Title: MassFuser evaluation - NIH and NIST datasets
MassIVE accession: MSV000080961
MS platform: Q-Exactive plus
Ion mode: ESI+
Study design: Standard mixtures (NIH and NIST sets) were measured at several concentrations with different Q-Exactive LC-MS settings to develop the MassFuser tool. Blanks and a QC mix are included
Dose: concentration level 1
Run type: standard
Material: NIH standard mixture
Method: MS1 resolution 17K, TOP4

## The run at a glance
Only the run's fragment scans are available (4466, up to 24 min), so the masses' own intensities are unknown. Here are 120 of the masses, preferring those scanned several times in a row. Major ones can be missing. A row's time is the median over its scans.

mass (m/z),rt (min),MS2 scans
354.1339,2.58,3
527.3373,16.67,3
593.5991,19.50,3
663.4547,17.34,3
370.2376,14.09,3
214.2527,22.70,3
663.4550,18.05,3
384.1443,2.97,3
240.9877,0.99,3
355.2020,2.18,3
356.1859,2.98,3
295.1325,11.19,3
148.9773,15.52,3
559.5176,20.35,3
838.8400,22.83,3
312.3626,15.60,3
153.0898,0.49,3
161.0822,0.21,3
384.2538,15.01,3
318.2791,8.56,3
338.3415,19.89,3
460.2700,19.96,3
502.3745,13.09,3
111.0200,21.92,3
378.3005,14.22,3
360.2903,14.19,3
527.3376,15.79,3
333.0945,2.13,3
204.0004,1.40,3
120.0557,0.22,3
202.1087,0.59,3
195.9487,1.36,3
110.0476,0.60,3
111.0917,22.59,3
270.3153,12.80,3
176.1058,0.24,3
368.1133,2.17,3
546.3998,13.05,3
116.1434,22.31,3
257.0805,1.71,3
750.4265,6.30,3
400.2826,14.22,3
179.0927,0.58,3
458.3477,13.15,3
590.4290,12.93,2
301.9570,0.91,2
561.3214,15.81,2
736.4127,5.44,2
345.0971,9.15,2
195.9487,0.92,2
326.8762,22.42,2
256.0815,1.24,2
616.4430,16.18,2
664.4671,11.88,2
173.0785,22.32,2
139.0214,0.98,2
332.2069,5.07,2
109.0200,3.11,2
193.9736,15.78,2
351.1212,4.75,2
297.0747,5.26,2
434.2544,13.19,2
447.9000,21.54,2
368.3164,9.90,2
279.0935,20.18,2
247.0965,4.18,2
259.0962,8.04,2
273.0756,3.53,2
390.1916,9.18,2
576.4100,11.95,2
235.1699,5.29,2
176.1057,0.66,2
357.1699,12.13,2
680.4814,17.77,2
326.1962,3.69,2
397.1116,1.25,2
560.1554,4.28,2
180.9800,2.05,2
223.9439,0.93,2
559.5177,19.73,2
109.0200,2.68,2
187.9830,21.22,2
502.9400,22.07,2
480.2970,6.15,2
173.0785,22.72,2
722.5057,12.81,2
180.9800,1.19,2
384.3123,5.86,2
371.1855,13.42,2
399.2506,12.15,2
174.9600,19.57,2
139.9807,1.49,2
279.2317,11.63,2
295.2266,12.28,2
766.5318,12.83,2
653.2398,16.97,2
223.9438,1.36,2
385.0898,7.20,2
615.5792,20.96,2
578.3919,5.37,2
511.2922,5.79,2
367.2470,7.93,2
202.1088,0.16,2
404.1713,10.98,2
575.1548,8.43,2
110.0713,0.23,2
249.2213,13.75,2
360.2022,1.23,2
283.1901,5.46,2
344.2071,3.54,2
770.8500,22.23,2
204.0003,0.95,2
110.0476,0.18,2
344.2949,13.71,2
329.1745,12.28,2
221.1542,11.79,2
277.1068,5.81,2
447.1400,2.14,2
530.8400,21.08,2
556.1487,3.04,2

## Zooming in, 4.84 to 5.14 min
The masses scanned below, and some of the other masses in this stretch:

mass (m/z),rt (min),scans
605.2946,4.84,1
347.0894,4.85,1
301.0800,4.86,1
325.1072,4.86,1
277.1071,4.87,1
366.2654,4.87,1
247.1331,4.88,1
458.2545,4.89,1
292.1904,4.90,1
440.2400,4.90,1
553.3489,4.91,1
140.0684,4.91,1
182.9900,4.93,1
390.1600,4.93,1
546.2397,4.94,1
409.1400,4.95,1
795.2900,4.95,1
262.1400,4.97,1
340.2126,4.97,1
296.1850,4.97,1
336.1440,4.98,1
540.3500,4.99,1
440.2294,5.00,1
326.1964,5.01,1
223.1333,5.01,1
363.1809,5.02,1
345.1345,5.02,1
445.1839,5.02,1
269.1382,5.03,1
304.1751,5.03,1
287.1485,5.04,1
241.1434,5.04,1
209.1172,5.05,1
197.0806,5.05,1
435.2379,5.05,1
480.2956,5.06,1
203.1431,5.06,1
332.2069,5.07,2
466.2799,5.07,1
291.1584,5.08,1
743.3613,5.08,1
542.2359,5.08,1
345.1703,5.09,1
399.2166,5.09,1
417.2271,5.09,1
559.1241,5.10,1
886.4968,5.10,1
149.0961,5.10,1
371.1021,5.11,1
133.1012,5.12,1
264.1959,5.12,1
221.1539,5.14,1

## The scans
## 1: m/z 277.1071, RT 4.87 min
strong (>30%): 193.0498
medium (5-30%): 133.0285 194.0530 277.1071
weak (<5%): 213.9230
Likely formula C15H16O5 ([M+H]+, ion C15H17O5+). Class: Coumarins and derivatives.
Chance of each structure for C15H16O5 [M+H]+:
- 7-(2-hydroxy-3-methylbut-3-enoxy)-6-methoxychromen-2-one, C=C(C)C(O)COc1cc2oc(=O)ccc2cc1OC (7%)
- 7-[(3,3-dimethyloxiran-2-yl)methoxy]-6-methoxychromen-2-one, COc1cc2ccc(=O)oc2cc1OCC1OC1(C)C (4%)
- something else (89%)
Peak formulas, by exact mass:
- m/z 277.1071 precursor
- m/z 193.0498 C10H9O4+
- m/z 133.0285 C8H5O2+

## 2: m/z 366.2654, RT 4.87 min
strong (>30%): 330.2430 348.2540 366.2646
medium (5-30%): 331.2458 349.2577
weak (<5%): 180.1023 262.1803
Ion formula probably C21H36NO4+. A better scan would help confirm this.
Peak formulas, by exact mass:
- m/z 366.2646 precursor
- m/z 348.2540 C21H34NO3+
- m/z 330.2430 C21H32NO2+
- m/z 262.1803 C16H24NO2+
- m/z 180.1023 C10H14NO2+

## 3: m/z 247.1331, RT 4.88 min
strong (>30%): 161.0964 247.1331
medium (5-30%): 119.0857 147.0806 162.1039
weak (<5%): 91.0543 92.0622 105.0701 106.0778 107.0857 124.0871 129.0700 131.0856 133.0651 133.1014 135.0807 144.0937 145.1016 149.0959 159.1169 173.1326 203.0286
The ion is C15H19O3+.
Peak formulas, by exact mass:
- m/z 247.1331 precursor
- m/z 173.1326 C13H17+
- m/z 162.1039 C11H14O+•
- m/z 161.0964 C11H13O+
- m/z 159.1169 C12H15+
- m/z 147.0806 C10H11O+
- m/z 145.1016 C11H13+
- m/z 135.0807 C9H11O+
- m/z 133.1014 C10H13+
- m/z 133.0651 C9H9O+
- m/z 131.0856 C10H11+
- m/z 129.0700 C10H9+
- m/z 119.0857 C9H11+
- m/z 107.0857 C8H11+
- m/z 105.0701 C8H9+

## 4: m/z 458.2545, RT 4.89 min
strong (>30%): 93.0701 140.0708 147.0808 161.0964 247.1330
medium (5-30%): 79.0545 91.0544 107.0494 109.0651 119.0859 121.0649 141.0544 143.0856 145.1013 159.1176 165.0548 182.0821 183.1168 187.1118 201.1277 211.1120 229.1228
The ion is C26H36NO6+.
Chance of each structure for C26H35NO6 [M+H]+:
- Lactimidomycin, CC(=CC(C)C(=O)CC(O)CC1CC(=O)NC(=O)C1)C1OC(=O)C=CCCC=CC=CC1C (16%)
- something else (84%)
Peak formulas, by exact mass:
- m/z 247.1330 C15H19O3+
- m/z 229.1228 C15H17O2+
- m/z 211.1120 C15H15O+
- m/z 201.1277 C14H17O+
- m/z 187.1118 C13H15O+
- m/z 183.1168 C14H15+
- m/z 182.0821 C9H12NO3+
- m/z 165.0548 C9H9O3+
- m/z 161.0964 C11H13O+
- m/z 159.1176 C12H15+
- m/z 147.0808 C10H11O+
- m/z 145.1013 C11H13+
- m/z 143.0856 C11H11+
- m/z 141.0544 C7H9O3+
- m/z 140.0708 C7H10NO2+
- m/z 121.0649 C8H9O+
- m/z 119.0859 C9H11+
- m/z 109.0651 C7H9O+
- m/z 107.0494 C7H7O+
- m/z 93.0701 C7H9+
- m/z 91.0544 C7H7+
- m/z 79.0545 C6H7+

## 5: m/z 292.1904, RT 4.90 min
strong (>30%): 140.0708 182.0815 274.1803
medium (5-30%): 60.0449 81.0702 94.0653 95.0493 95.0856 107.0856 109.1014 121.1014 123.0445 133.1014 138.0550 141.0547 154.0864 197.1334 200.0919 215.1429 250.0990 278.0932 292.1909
Ion formula probably C17H26NO3+.
Peak formulas, by exact mass:
- m/z 292.1909 precursor
- m/z 274.1803 C17H24NO2+
- m/z 215.1429 C15H19O+
- m/z 197.1334 C15H17+
- m/z 182.0815 C9H12NO3+
- m/z 154.0864 C8H12NO2+
- m/z 141.0547 C7H9O3+
- m/z 140.0708 C7H10NO2+
- m/z 138.0550 C7H8NO2+
- m/z 133.1014 C10H13+
- m/z 123.0445 C7H7O2+
- m/z 121.1014 C9H13+
- m/z 109.1014 C8H13+
- m/z 107.0856 C8H11+
- m/z 95.0856 C7H11+
- m/z 95.0493 C6H7O+
- m/z 94.0653 C6H8N+
- m/z 81.0702 C6H9+
- m/z 60.0449 C2H6NO+

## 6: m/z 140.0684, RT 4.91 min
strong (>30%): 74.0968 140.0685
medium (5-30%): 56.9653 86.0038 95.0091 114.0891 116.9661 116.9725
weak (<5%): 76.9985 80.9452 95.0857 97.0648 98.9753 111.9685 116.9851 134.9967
Formula: undetermined. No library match.

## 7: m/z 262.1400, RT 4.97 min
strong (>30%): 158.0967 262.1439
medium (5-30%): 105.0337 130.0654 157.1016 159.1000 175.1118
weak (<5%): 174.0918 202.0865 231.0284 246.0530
Formula: undetermined. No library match.

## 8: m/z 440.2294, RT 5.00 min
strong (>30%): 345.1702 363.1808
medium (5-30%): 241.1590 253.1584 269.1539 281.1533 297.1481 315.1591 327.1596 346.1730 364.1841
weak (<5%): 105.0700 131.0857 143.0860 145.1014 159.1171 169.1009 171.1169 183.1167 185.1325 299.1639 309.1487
Likely formula C22H30O8 ([M+NH4]+, ion C22H34NO8+). Class: Prenol lipids.
Peak formulas, by exact mass:
- m/z 363.1808 C20H27O6+
- m/z 345.1702 C20H25O5+
- m/z 327.1596 C20H23O4+
- m/z 315.1591 C19H23O4+
- m/z 309.1487 C20H21O3+
- m/z 299.1639 C19H23O3+
- m/z 297.1481 C19H21O3+
- m/z 281.1533 C19H21O2+
- m/z 241.1590 C17H21O+
- m/z 185.1325 C14H17+
- m/z 171.1169 C13H15+
- m/z 159.1171 C12H15+
- m/z 145.1014 C11H13+
- m/z 131.0857 C10H11+
- m/z 105.0700 C8H9+

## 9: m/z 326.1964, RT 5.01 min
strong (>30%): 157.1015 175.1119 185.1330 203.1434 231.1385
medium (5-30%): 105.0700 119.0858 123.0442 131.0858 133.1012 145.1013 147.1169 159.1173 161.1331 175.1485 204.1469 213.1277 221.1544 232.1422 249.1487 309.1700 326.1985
The ion is C17H28NO5+. Class: Prenol lipids.
Peak formulas, by exact mass:
- m/z 326.1985 precursor
- m/z 309.1700 C17H25O5+
- m/z 249.1487 C15H21O3+
- m/z 231.1385 C15H19O2+
- m/z 221.1544 C14H21O2+
- m/z 213.1277 C15H17O+
- m/z 203.1434 C14H19O+
- m/z 185.1330 C14H17+
- m/z 175.1485 C13H19+
- m/z 175.1119 C12H15O+
- m/z 161.1331 C12H17+
- m/z 159.1173 C12H15+
- m/z 157.1015 C12H13+
- m/z 147.1169 C11H15+
- m/z 145.1013 C11H13+
- m/z 133.1012 C10H13+
- m/z 131.0858 C10H11+
- m/z 123.0442 C7H7O2+
- m/z 119.0858 C9H11+
- m/z 105.0700 C8H9+

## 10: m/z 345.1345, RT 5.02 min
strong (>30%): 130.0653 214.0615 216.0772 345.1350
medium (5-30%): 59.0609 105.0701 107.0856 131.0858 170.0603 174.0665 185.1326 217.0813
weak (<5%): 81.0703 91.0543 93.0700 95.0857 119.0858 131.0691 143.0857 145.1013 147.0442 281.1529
Likely formula C20H16N4O2 ([M+H]+, ion C20H17N4O2+). Class: Diazanaphthalenes.
Chance of each structure for C20H16N4O2 [M+H]+:
- Glyantrypine, O=C1NCc2nc3ccccc3c(=O)n2C1Cc1c[nH]c2ccccc12 (26%)
- O=C1Cn2c(nc3ccccc3c2=O)C(Cc2c[nH]c3ccccc23)N1 (6%)
- O=C1NCc2nc3ccccc3c(=O)n2C1Cc1cc2ccccc2[nH]1 (4%)
- something else (64%)
Peak formulas, by exact mass:
- m/z 345.1350 precursor
- m/z 216.0772 C11H10N3O2+
- m/z 214.0615 C11H8N3O2+
- m/z 174.0665 C9H8N3O+
- m/z 170.0603 C11H8NO+
- m/z 143.0857 C11H11+
- m/z 131.0858 C10H11+
- m/z 130.0653 C9H8N+
- m/z 119.0858 C9H11+
- m/z 107.0856 C8H11+
- m/z 105.0701 C8H9+
- m/z 93.0700 C7H9+
- m/z 91.0543 C7H7+
- m/z 59.0609 C2H7N2+

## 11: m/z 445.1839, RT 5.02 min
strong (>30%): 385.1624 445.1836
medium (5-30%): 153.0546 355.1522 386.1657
Elutes with scan 8, and together they fit one molecule, C22H30O8, as [M+NH4]+ there and [M+Na]+ here. So this ion is probably C22H30NaO8+.
Chance of each structure for C22H30O8 [M+Na]+:
- CC(=O)OC1CC(O)(CO)C(O)(CCc2ccoc2)C23CCCC(C)(C(=O)OC2)C13 (22%)
- CC(=O)OC1CC(C)(O)C(O)(CCc2ccoc2)C23CCCC(CO)(C(=O)OC2)C13 (14%)
- something else (64%)
Peak formulas, by exact mass:
- m/z 445.1836 precursor
- m/z 385.1624 C20H26NaO6+
- m/z 355.1522 C19H24NaO5+
- m/z 153.0546 C8H9O3+

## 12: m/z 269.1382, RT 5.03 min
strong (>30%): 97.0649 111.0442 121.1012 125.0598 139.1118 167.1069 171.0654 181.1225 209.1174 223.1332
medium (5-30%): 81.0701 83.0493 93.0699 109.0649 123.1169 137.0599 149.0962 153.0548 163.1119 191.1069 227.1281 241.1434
The ion is C14H21O5+.
Peak formulas, by exact mass:
- m/z 241.1434 C13H21O4+
- m/z 227.1281 C12H19O4+
- m/z 223.1332 C13H19O3+
- m/z 209.1174 C12H17O3+
- m/z 191.1069 C12H15O2+
- m/z 181.1225 C11H17O2+
- m/z 171.0654 C8H11O4+
- m/z 167.1069 C10H15O2+
- m/z 163.1119 C11H15O+
- m/z 153.0548 C8H9O3+
- m/z 149.0962 C10H13O+
- m/z 139.1118 C9H15O+
- m/z 137.0599 C8H9O2+
- m/z 125.0598 C7H9O2+
- m/z 123.1169 C9H15+
- m/z 121.1012 C9H13+
- m/z 111.0442 C6H7O2+
- m/z 109.0649 C7H9O+
- m/z 97.0649 C6H9O+
- m/z 93.0699 C7H9+
- m/z 83.0493 C5H7O+
- m/z 81.0701 C6H9+

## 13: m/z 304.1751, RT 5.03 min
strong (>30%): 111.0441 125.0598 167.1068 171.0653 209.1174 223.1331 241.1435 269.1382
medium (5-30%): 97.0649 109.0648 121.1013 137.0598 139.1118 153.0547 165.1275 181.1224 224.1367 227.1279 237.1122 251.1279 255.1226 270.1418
methyl 2-ethyl-4-[(3R,4R,5S)-5-hydroxy-4,5-dimethyl-2-oxooxolan-3-yl]-2-methyl-3-oxobutanoate, C14H22O6, [M+NH4]+, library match (level 2). SMILES CCC(C)(C(=O)CC1C(=O)OC(C)(O)C1C)C(=O)OC. Compound class: Lipids and lipid-like molecules > Fatty Acyls.
Peak formulas, by exact mass:
- m/z 269.1382 C14H21O5+
- m/z 255.1226 C13H19O5+
- m/z 251.1279 C14H19O4+
- m/z 241.1435 C13H21O4+
- m/z 237.1122 C13H17O4+
- m/z 227.1279 C12H19O4+
- m/z 223.1331 C13H19O3+
- m/z 209.1174 C12H17O3+
- m/z 181.1224 C11H17O2+
- m/z 171.0653 C8H11O4+
- m/z 167.1068 C10H15O2+
- m/z 165.1275 C11H17O+
- m/z 153.0547 C8H9O3+
- m/z 139.1118 C9H15O+
- m/z 137.0598 C8H9O2+
- m/z 125.0598 C7H9O2+
- m/z 121.1013 C9H13+
- m/z 111.0441 C6H7O2+
- m/z 109.0648 C7H9O+
- m/z 97.0649 C6H9O+

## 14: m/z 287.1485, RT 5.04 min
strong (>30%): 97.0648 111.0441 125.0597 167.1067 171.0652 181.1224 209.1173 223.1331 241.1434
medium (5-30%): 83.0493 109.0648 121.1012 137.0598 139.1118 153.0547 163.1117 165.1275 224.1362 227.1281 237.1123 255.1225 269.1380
Elutes with scan 13, and the two masses fit one molecule, C14H22O6, as [M+NH4]+ there and [M+H]+ here. Level 2: methyl 2-ethyl-4-[(3R,4R,5S)-5-hydroxy-4,5-dimethyl-2-oxooxolan-3-yl]-2-methyl-3-oxobutanoate | C14H22O6 | [M+H]+ | CCC(C)(C(=O)CC1C(=O)OC(C)(O)C1C)C(=O)OC. Compound class: Lipids and lipid-like molecules / Fatty Acyls.
Peak formulas, by exact mass:
- m/z 241.1434 C13H21O4+
- m/z 237.1123 C13H17O4+
- m/z 227.1281 C12H19O4+
- m/z 223.1331 C13H19O3+
- m/z 209.1173 C12H17O3+
- m/z 181.1224 C11H17O2+
- m/z 171.0652 C8H11O4+
- m/z 167.1067 C10H15O2+
- m/z 165.1275 C11H17O+
- m/z 163.1117 C11H15O+
- m/z 153.0547 C8H9O3+
- m/z 139.1118 C9H15O+
- m/z 137.0598 C8H9O2+
- m/z 125.0597 C7H9O2+
- m/z 121.1012 C9H13+
- m/z 111.0441 C6H7O2+
- m/z 109.0648 C7H9O+
- m/z 97.0648 C6H9O+
- m/z 83.0493 C5H7O+

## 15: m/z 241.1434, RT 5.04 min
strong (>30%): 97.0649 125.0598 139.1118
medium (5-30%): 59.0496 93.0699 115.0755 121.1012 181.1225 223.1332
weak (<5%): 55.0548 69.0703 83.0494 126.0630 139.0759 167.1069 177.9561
The ion is C13H21O4+.
Peak formulas, by exact mass:
- m/z 223.1332 C13H19O3+
- m/z 181.1225 C11H17O2+
- m/z 139.1118 C9H15O+
- m/z 125.0598 C7H9O2+
- m/z 121.1012 C9H13+
- m/z 115.0755 C6H11O2+
- m/z 97.0649 C6H9O+
- m/z 93.0699 C7H9+
- m/z 59.0496 C3H7O+

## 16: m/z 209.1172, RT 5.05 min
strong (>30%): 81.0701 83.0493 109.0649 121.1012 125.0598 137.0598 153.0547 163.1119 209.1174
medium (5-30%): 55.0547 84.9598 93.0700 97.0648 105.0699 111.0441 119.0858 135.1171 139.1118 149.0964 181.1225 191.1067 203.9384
The ion is C12H17O3+.
Peak formulas, by exact mass:
- m/z 209.1174 precursor
- m/z 191.1067 C12H15O2+
- m/z 181.1225 C11H17O2+
- m/z 163.1119 C11H15O+
- m/z 153.0547 C8H9O3+
- m/z 149.0964 C10H13O+
- m/z 139.1118 C9H15O+
- m/z 137.0598 C8H9O2+
- m/z 135.1171 C10H15+
- m/z 125.0598 C7H9O2+
- m/z 121.1012 C9H13+
- m/z 119.0858 C9H11+
- m/z 111.0441 C6H7O2+
- m/z 109.0649 C7H9O+
- m/z 105.0699 C8H9+
- m/z 97.0648 C6H9O+
- m/z 93.0700 C7H9+
- m/z 83.0493 C5H7O+
- m/z 81.0701 C6H9+
- m/z 55.0547 C4H7+

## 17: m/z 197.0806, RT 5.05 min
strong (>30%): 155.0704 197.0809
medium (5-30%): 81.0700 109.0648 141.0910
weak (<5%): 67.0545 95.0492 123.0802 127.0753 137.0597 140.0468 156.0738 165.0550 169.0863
The ion is C10H13O4+. Class: Organooxygen compounds. Possibly formed in the source.
Peak formulas, by exact mass:
- m/z 197.0809 precursor
- m/z 169.0863 C9H13O3+
- m/z 165.0550 C9H9O3+
- m/z 155.0704 C8H11O3+
- m/z 141.0910 C8H13O2+
- m/z 137.0597 C8H9O2+
- m/z 127.0753 C7H11O2+
- m/z 123.0802 C8H11O+
- m/z 109.0648 C7H9O+
- m/z 95.0492 C6H7O+
- m/z 81.0700 C6H9+
- m/z 67.0545 C5H7+

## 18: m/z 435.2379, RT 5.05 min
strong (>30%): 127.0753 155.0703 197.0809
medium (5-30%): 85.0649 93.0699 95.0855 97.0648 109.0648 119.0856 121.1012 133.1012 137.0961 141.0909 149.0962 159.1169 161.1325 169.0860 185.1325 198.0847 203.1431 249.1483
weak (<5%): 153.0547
[M+H]+ of C24H34O7; probably Verrucosidinol, COc1c(C)c(C(C)(O)C(O)C(C)=CC(C)=CC2(C)OC(C)C3(C)OC23)oc(=O)c1C or a near isomer. Class: Pyrans.
Peak formulas, by exact mass:
- m/z 249.1483 C15H21O3+
- m/z 203.1431 C14H19O+
- m/z 197.0809 C10H13O4+
- m/z 185.1325 C14H17+
- m/z 169.0860 C9H13O3+
- m/z 161.1325 C12H17+
- m/z 159.1169 C12H15+
- m/z 155.0703 C8H11O3+
- m/z 153.0547 C8H9O3+
- m/z 149.0962 C10H13O+
- m/z 141.0909 C8H13O2+
- m/z 137.0961 C9H13O+
- m/z 133.1012 C10H13+
- m/z 127.0753 C7H11O2+
- m/z 121.1012 C9H13+
- m/z 119.0856 C9H11+
- m/z 109.0648 C7H9O+
- m/z 97.0648 C6H9O+
- m/z 95.0855 C7H11+
- m/z 93.0699 C7H9+
- m/z 85.0649 C5H9O+

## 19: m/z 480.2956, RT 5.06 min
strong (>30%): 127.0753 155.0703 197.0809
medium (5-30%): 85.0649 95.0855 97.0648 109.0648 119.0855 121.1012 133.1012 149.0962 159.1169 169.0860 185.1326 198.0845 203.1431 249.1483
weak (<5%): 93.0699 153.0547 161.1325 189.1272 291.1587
Likely formula C26H38O7 ([M+NH4]+, ion C26H42NO7+). Class: Pyrans.
Chance of each structure for C26H38O7 [M+NH4]+:
- COc1c(C)c(C(C)(O)C=C(C)C(O)C(C)=CC2(C)OC(C)C3(C)C(C)OC23)oc(=O)c1C (in silico) (11%)
- something else (89%)
Peak formulas, by exact mass:
- m/z 291.1587 C17H23O4+
- m/z 249.1483 C15H21O3+
- m/z 203.1431 C14H19O+
- m/z 197.0809 C10H13O4+
- m/z 189.1272 C13H17O+
- m/z 185.1326 C14H17+
- m/z 169.0860 C9H13O3+
- m/z 161.1325 C12H17+
- m/z 159.1169 C12H15+
- m/z 155.0703 C8H11O3+
- m/z 153.0547 C8H9O3+
- m/z 149.0962 C10H13O+
- m/z 133.1012 C10H13+
- m/z 127.0753 C7H11O2+
- m/z 121.1012 C9H13+
- m/z 119.0855 C9H11+
- m/z 109.0648 C7H9O+
- m/z 97.0648 C6H9O+
- m/z 95.0855 C7H11+
- m/z 93.0699 C7H9+
- m/z 85.0649 C5H9O+

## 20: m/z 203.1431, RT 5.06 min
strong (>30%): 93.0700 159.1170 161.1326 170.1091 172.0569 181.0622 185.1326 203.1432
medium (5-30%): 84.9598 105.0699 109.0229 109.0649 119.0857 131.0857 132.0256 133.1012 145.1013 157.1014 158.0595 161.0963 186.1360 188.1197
The ion is C14H19O+.
Peak formulas, by exact mass:
- m/z 203.1432 precursor
- m/z 188.1197 C13H16O+•
- m/z 185.1326 C14H17+
- m/z 170.1091 C13H14+•
- m/z 161.1326 C12H17+
- m/z 161.0963 C11H13O+
- m/z 159.1170 C12H15+
- m/z 157.1014 C12H13+
- m/z 145.1013 C11H13+
- m/z 133.1012 C10H13+
- m/z 131.0857 C10H11+
- m/z 119.0857 C9H11+
- m/z 109.0649 C7H9O+
- m/z 105.0699 C8H9+
- m/z 93.0700 C7H9+

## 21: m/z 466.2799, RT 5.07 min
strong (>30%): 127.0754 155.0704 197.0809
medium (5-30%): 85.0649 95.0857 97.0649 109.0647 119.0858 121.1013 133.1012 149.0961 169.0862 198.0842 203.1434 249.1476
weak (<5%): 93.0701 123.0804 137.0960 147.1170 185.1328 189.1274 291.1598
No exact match. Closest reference: Verrucosidinol, COc1c(C)c(C(C)(O)C(O)C(C)=CC(C)=CC2(C)OC(C)C3(C)OC23)oc(=O)c1C ([M+NH4]+ 452.2643), shifted by +14.0157 (+CH2). (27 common, 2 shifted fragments) Ion C25H40NO7+, neutral C25H36O7. The formula is firmer than the structure.
Peak formulas, by exact mass:
- m/z 203.1434 C14H19O+
- m/z 197.0809 C10H13O4+
- m/z 169.0862 C9H13O3+
- m/z 155.0704 C8H11O3+
- m/z 149.0961 C10H13O+
- m/z 147.1170 C11H15+
- m/z 137.0960 C9H13O+
- m/z 133.1012 C10H13+
- m/z 127.0754 C7H11O2+
- m/z 123.0804 C8H11O+
- m/z 121.1013 C9H13+
- m/z 119.0858 C9H11+
- m/z 109.0647 C7H9O+
- m/z 97.0649 C6H9O+
- m/z 95.0857 C7H11+
- m/z 93.0701 C7H9+

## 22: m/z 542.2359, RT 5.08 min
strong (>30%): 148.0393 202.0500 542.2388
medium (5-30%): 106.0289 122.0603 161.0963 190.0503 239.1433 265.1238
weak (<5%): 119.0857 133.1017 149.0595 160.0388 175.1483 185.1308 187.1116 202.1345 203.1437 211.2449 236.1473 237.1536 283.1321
Likely formula C29H35NO9 ([M+H]+, ion C29H36NO9+). Class: Steroids and steroid derivatives.
Chance of each structure for C29H35NO9 [M+H]+:
- 7-deacetylpyripyropene A, CC(=O)OCC1(C)C(OC(C)=O)CCC2(C)C1CC(O)C1(C)Oc3cc(-c4cccnc4)oc(=O)c3C(O)C21 (27%)
- 1-deacetylpyripyropene A, CC(=O)OCC1(C)C(O)CCC2(C)C1CC(OC(C)=O)C1(C)Oc3cc(-c4cccnc4)oc(=O)c3C(O)C21 (15%)
- 11-deacetyl pyripyropene A, CC(=O)OC1CCC2(C)C(CC(OC(C)=O)C3(C)Oc4cc(-c5cccnc5)oc(=O)c4C(O)C23)C1(C)CO (5%)
- something else (53%)
Peak formulas, by exact mass:
- m/z 542.2388 precursor
- m/z 265.1238 C18H17O2+
- m/z 239.1433 C17H19O+
- m/z 203.1437 C14H19O+
- m/z 202.0500 C11H8NO3+
- m/z 190.0503 C10H8NO3+
- m/z 175.1483 C13H19+
- m/z 161.0963 C11H13O+
- m/z 160.0388 C9H6NO2+
- m/z 149.0595 C9H9O2+
- m/z 148.0393 C8H6NO2+
- m/z 133.1017 C10H13+
- m/z 122.0603 C7H8NO+
- m/z 119.0857 C9H11+
- m/z 106.0289 C6H4NO+

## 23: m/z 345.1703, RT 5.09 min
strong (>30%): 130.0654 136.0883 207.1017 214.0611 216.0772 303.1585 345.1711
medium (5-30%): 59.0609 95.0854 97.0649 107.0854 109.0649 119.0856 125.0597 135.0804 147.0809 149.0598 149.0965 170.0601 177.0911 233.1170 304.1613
Ion formula probably C20H25O5+. This ion alone may not settle the call.
Peak formulas, by exact mass:
- m/z 345.1711 precursor
- m/z 303.1585 C18H23O4+
- m/z 233.1170 C14H17O3+
- m/z 207.1017 C12H15O3+
- m/z 177.0911 C11H13O2+
- m/z 149.0965 C10H13O+
- m/z 149.0598 C9H9O2+
- m/z 147.0809 C10H11O+
- m/z 136.0883 C9H12O+•
- m/z 135.0804 C9H11O+
- m/z 125.0597 C7H9O2+
- m/z 119.0856 C9H11+
- m/z 109.0649 C7H9O+
- m/z 107.0854 C8H11+
- m/z 97.0649 C6H9O+
- m/z 95.0854 C7H11+

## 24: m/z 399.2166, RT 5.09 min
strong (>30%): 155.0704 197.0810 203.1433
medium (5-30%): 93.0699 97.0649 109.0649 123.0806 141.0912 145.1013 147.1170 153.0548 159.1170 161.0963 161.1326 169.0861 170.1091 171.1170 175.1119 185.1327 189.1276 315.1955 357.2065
Elutes with scan 18, and the two masses fit one molecule, C24H34O7, as [M+H]+ there and [M+H-2H2O]+ here. That would make the ion C24H31O5+.
Chance of each structure:
- Penicyrone B, COc1c(C)c(C(C)(O)C=C(C)C(O)C(C)=CC2(C)OC(C)C3(C)OC23)oc(=O)c1C as [M+H-2H2O]+ (22%)
- Verrucosidin, COc1c(C)c(C2(C)OC2C(C)=CC(C)=CC2(C)OC(C)C3(C)OC23)oc(=O)c1C as [M+H-H2O]+ (19%)
- Verrucosidinol, COc1c(C)c(C(C)(O)C(O)C(C)=CC(C)=CC2(C)OC(C)C3(C)OC23)oc(=O)c1C as [M+H-2H2O]+ (16%)
- something else (43%)
Peak formulas, by exact mass:
- m/z 357.2065 C22H29O4+
- m/z 315.1955 C20H27O3+
- m/z 203.1433 C14H19O+
- m/z 197.0810 C10H13O4+
- m/z 189.1276 C13H17O+
- m/z 185.1327 C14H17+
- m/z 175.1119 C12H15O+
- m/z 171.1170 C13H15+
- m/z 169.0861 C9H13O3+
- m/z 161.1326 C12H17+
- m/z 161.0963 C11H13O+
- m/z 159.1170 C12H15+
- m/z 155.0704 C8H11O3+
- m/z 153.0548 C8H9O3+
- m/z 147.1170 C11H15+
- m/z 145.1013 C11H13+
- m/z 141.0912 C8H13O2+
- m/z 123.0806 C8H11O+
- m/z 109.0649 C7H9O+
- m/z 97.0649 C6H9O+
- m/z 93.0699 C7H9+

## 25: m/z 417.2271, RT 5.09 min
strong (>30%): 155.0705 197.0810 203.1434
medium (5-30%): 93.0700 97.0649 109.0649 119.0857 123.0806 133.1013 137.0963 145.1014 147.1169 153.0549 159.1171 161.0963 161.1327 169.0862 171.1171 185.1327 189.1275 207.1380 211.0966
The ion is C24H33O6+.
Peak formulas, by exact mass:
- m/z 211.0966 C11H15O4+
- m/z 207.1380 C13H19O2+
- m/z 203.1434 C14H19O+
- m/z 197.0810 C10H13O4+
- m/z 189.1275 C13H17O+
- m/z 185.1327 C14H17+
- m/z 171.1171 C13H15+
- m/z 169.0862 C9H13O3+
- m/z 161.1327 C12H17+
- m/z 161.0963 C11H13O+
- m/z 159.1171 C12H15+
- m/z 155.0705 C8H11O3+
- m/z 153.0549 C8H9O3+
- m/z 147.1169 C11H15+
- m/z 145.1014 C11H13+
- m/z 137.0963 C9H13O+
- m/z 133.1013 C10H13+
- m/z 123.0806 C8H11O+
- m/z 119.0857 C9H11+
- m/z 109.0649 C7H9O+
- m/z 97.0649 C6H9O+
- m/z 93.0700 C7H9+

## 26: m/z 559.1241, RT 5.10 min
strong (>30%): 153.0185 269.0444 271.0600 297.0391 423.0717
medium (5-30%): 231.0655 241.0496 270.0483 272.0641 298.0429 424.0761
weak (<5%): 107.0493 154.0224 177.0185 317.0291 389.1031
Neutral formula C30H22O11 ([M+H]+); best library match Garcinia biflavonoid 1, SMILES O=C1c2c(O)cc(O)c(C3C(=O)c4c(O)cc(O)cc4OC3c3ccc(O)cc3)c2OC(c2ccc(O)cc2)C1O. Could also be O=C1CC(c2ccc(O)cc2)Oc2c1c(O)cc(O)c2C1C(=O)c2c(O)cc(O)cc2OC1c1ccc(O)c(O)c1. Compound class: Flavonoids.
Peak formulas, by exact mass:
- m/z 423.0717 C22H15O9+
- m/z 389.1031 C23H17O6+
- m/z 317.0291 C15H9O8+
- m/z 297.0391 C16H9O6+
- m/z 271.0600 C15H11O5+
- m/z 269.0444 C15H9O5+
- m/z 241.0496 C14H9O4+
- m/z 231.0655 C13H11O4+
- m/z 177.0185 C9H5O4+
- m/z 153.0185 C7H5O4+
- m/z 107.0493 C7H7O+

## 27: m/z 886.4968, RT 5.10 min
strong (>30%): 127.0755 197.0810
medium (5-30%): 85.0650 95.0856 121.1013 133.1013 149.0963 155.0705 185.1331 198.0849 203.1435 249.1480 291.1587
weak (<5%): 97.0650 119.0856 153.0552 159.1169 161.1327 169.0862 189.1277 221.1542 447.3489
Appears at about the same time as scan 18, and together they fit one molecule, C24H34O7, as [M+H]+ there and [2M+NH4]+ here. Putatively Verrucosidinol (C24H34O7, [2M+NH4]+): COc1c(C)c(C(C)(O)C(O)C(C)=CC(C)=CC2(C)OC(C)C3(C)OC23)oc(=O)c1C Regioisomers cannot be ruled out by MS2. Class: Fatty Acyls.
Peak formulas, by exact mass:
- m/z 291.1587 C17H23O4+
- m/z 249.1480 C15H21O3+
- m/z 221.1542 C14H21O2+
- m/z 203.1435 C14H19O+
- m/z 197.0810 C10H13O4+
- m/z 189.1277 C13H17O+
- m/z 185.1331 C14H17+
- m/z 169.0862 C9H13O3+
- m/z 161.1327 C12H17+
- m/z 159.1169 C12H15+
- m/z 155.0705 C8H11O3+
- m/z 153.0552 C8H9O3+
- m/z 149.0963 C10H13O+
- m/z 133.1013 C10H13+
- m/z 127.0755 C7H11O2+
- m/z 121.1013 C9H13+
- m/z 119.0856 C9H11+
- m/z 97.0650 C6H9O+
- m/z 95.0856 C7H11+
- m/z 85.0650 C5H9O+

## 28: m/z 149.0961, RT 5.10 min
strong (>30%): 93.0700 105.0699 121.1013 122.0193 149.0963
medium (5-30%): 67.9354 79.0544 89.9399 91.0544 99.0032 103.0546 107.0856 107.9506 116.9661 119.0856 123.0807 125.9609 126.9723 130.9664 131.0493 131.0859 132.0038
Likely formula C10H12O ([M+H]+, ion C10H13O+).
Chance of each structure for C10H12O [M+H]+:
- Mesitaldehyde, Cc1cc(C)c(C=O)c(C)c1 (6%)
- 2,4,5-trimethylbenzaldehyde, Cc1cc(C)c(C=O)cc1C (4%)
- something else (90%)
Peak formulas, by exact mass:
- m/z 149.0963 precursor
- m/z 131.0859 C10H11+
- m/z 123.0807 C8H11O+
- m/z 121.1013 C9H13+
- m/z 119.0856 C9H11+
- m/z 107.0856 C8H11+
- m/z 105.0699 C8H9+
- m/z 103.0546 C8H7+
- m/z 93.0700 C7H9+
- m/z 91.0544 C7H7+
- m/z 79.0544 C6H7+

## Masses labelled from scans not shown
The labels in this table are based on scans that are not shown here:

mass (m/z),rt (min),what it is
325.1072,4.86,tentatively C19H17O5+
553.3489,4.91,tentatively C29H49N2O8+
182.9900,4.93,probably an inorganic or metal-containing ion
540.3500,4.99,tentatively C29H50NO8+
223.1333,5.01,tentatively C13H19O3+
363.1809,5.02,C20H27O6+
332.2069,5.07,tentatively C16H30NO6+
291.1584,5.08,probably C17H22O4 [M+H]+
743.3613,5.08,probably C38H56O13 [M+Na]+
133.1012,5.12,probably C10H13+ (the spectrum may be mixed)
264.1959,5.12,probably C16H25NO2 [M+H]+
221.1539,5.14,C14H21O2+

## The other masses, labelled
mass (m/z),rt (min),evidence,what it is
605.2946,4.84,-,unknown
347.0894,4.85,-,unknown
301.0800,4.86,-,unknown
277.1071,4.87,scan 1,probably C15H16O5 [M+H]+
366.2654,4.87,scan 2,tentatively C21H36NO4+
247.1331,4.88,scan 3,C15H19O3+
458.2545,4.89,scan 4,C26H36NO6+
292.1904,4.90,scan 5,tentatively C17H26NO3+
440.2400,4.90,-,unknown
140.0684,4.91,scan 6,unknown
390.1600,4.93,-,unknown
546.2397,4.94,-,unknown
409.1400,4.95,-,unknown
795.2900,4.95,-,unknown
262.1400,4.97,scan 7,unknown
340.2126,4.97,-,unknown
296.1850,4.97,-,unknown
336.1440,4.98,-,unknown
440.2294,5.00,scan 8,probably C22H30O8 [M+NH4]+
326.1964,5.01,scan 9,C17H28NO5+
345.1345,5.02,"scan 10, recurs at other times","probably C20H16N4O2 [M+H]+ (perhaps background, or a peak's tail)"
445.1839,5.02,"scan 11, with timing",probably [M+Na]+ of the molecule that gives 440.2294 (C22H30O8)
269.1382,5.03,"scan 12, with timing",probably [M+H-H2O]+ of the molecule that gives 287.1485 (C14H22O6)
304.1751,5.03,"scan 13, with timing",probably [M+NH4]+ of the molecule that gives 287.1485 (C14H22O6)
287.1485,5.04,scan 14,"putatively methyl 2-ethyl-4-[(3R,4R,5S)-5-hydroxy-4,5-dimethyl-2-oxooxolan-3-yl]-2-methyl-3-oxobutanoate, C14H22O6 [M+H]+"
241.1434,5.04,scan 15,C13H21O4+
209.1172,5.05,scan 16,C12H17O3+
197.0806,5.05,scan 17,C10H13O4+
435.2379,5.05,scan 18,"likely Verrucosidinol or an isomer, C24H34O7 [M+H]+"
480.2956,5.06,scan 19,probably C26H38O7 [M+NH4]+
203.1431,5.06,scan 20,C14H19O+
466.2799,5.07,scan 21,probably C25H36O7 [M+NH4]+
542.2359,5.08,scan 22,probably C29H35NO9 [M+H]+
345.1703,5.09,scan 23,tentatively C20H25O5+
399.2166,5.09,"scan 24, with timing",probably [M+H-2H2O]+ of the molecule that gives 435.2379 (likely Verrucosidinol or an isomer)
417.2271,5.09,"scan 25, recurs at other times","C24H33O6+ (perhaps background, or a peak's tail)"
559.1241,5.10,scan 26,"putatively Garcinia biflavonoid 1 or an isomer, C30H22O11 [M+H]+"
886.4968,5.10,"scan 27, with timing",probably [2M+NH4]+ of the molecule that gives 435.2379 (likely Verrucosidinol or an isomer)
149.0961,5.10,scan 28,probably C10H12O [M+H]+
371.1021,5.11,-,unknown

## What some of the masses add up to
- At 5.00 min, 2 masses probably come from one molecule, C22H30O8: 440.2294 [M+NH4]+ and 445.1839 [M+Na]+.
- At 5.04 min, 3 masses probably come from one molecule, putatively methyl 2-ethyl-4-[(3R,4R,5S)-5-hydroxy-4,5-dimethyl-2-oxooxolan-3-yl]-2-methyl-3-oxobutanoate (C14H22O6): 287.1485 [M+H]+, 304.1751 [M+NH4]+ and 269.1382 [M+H-H2O]+.
- At 5.05 min, 3 masses probably come from one molecule, likely Verrucosidinol or an isomer (C24H34O7): 435.2379 [M+H]+, 399.2166 [M+H-2H2O]+ and 886.4968 [2M+NH4]+.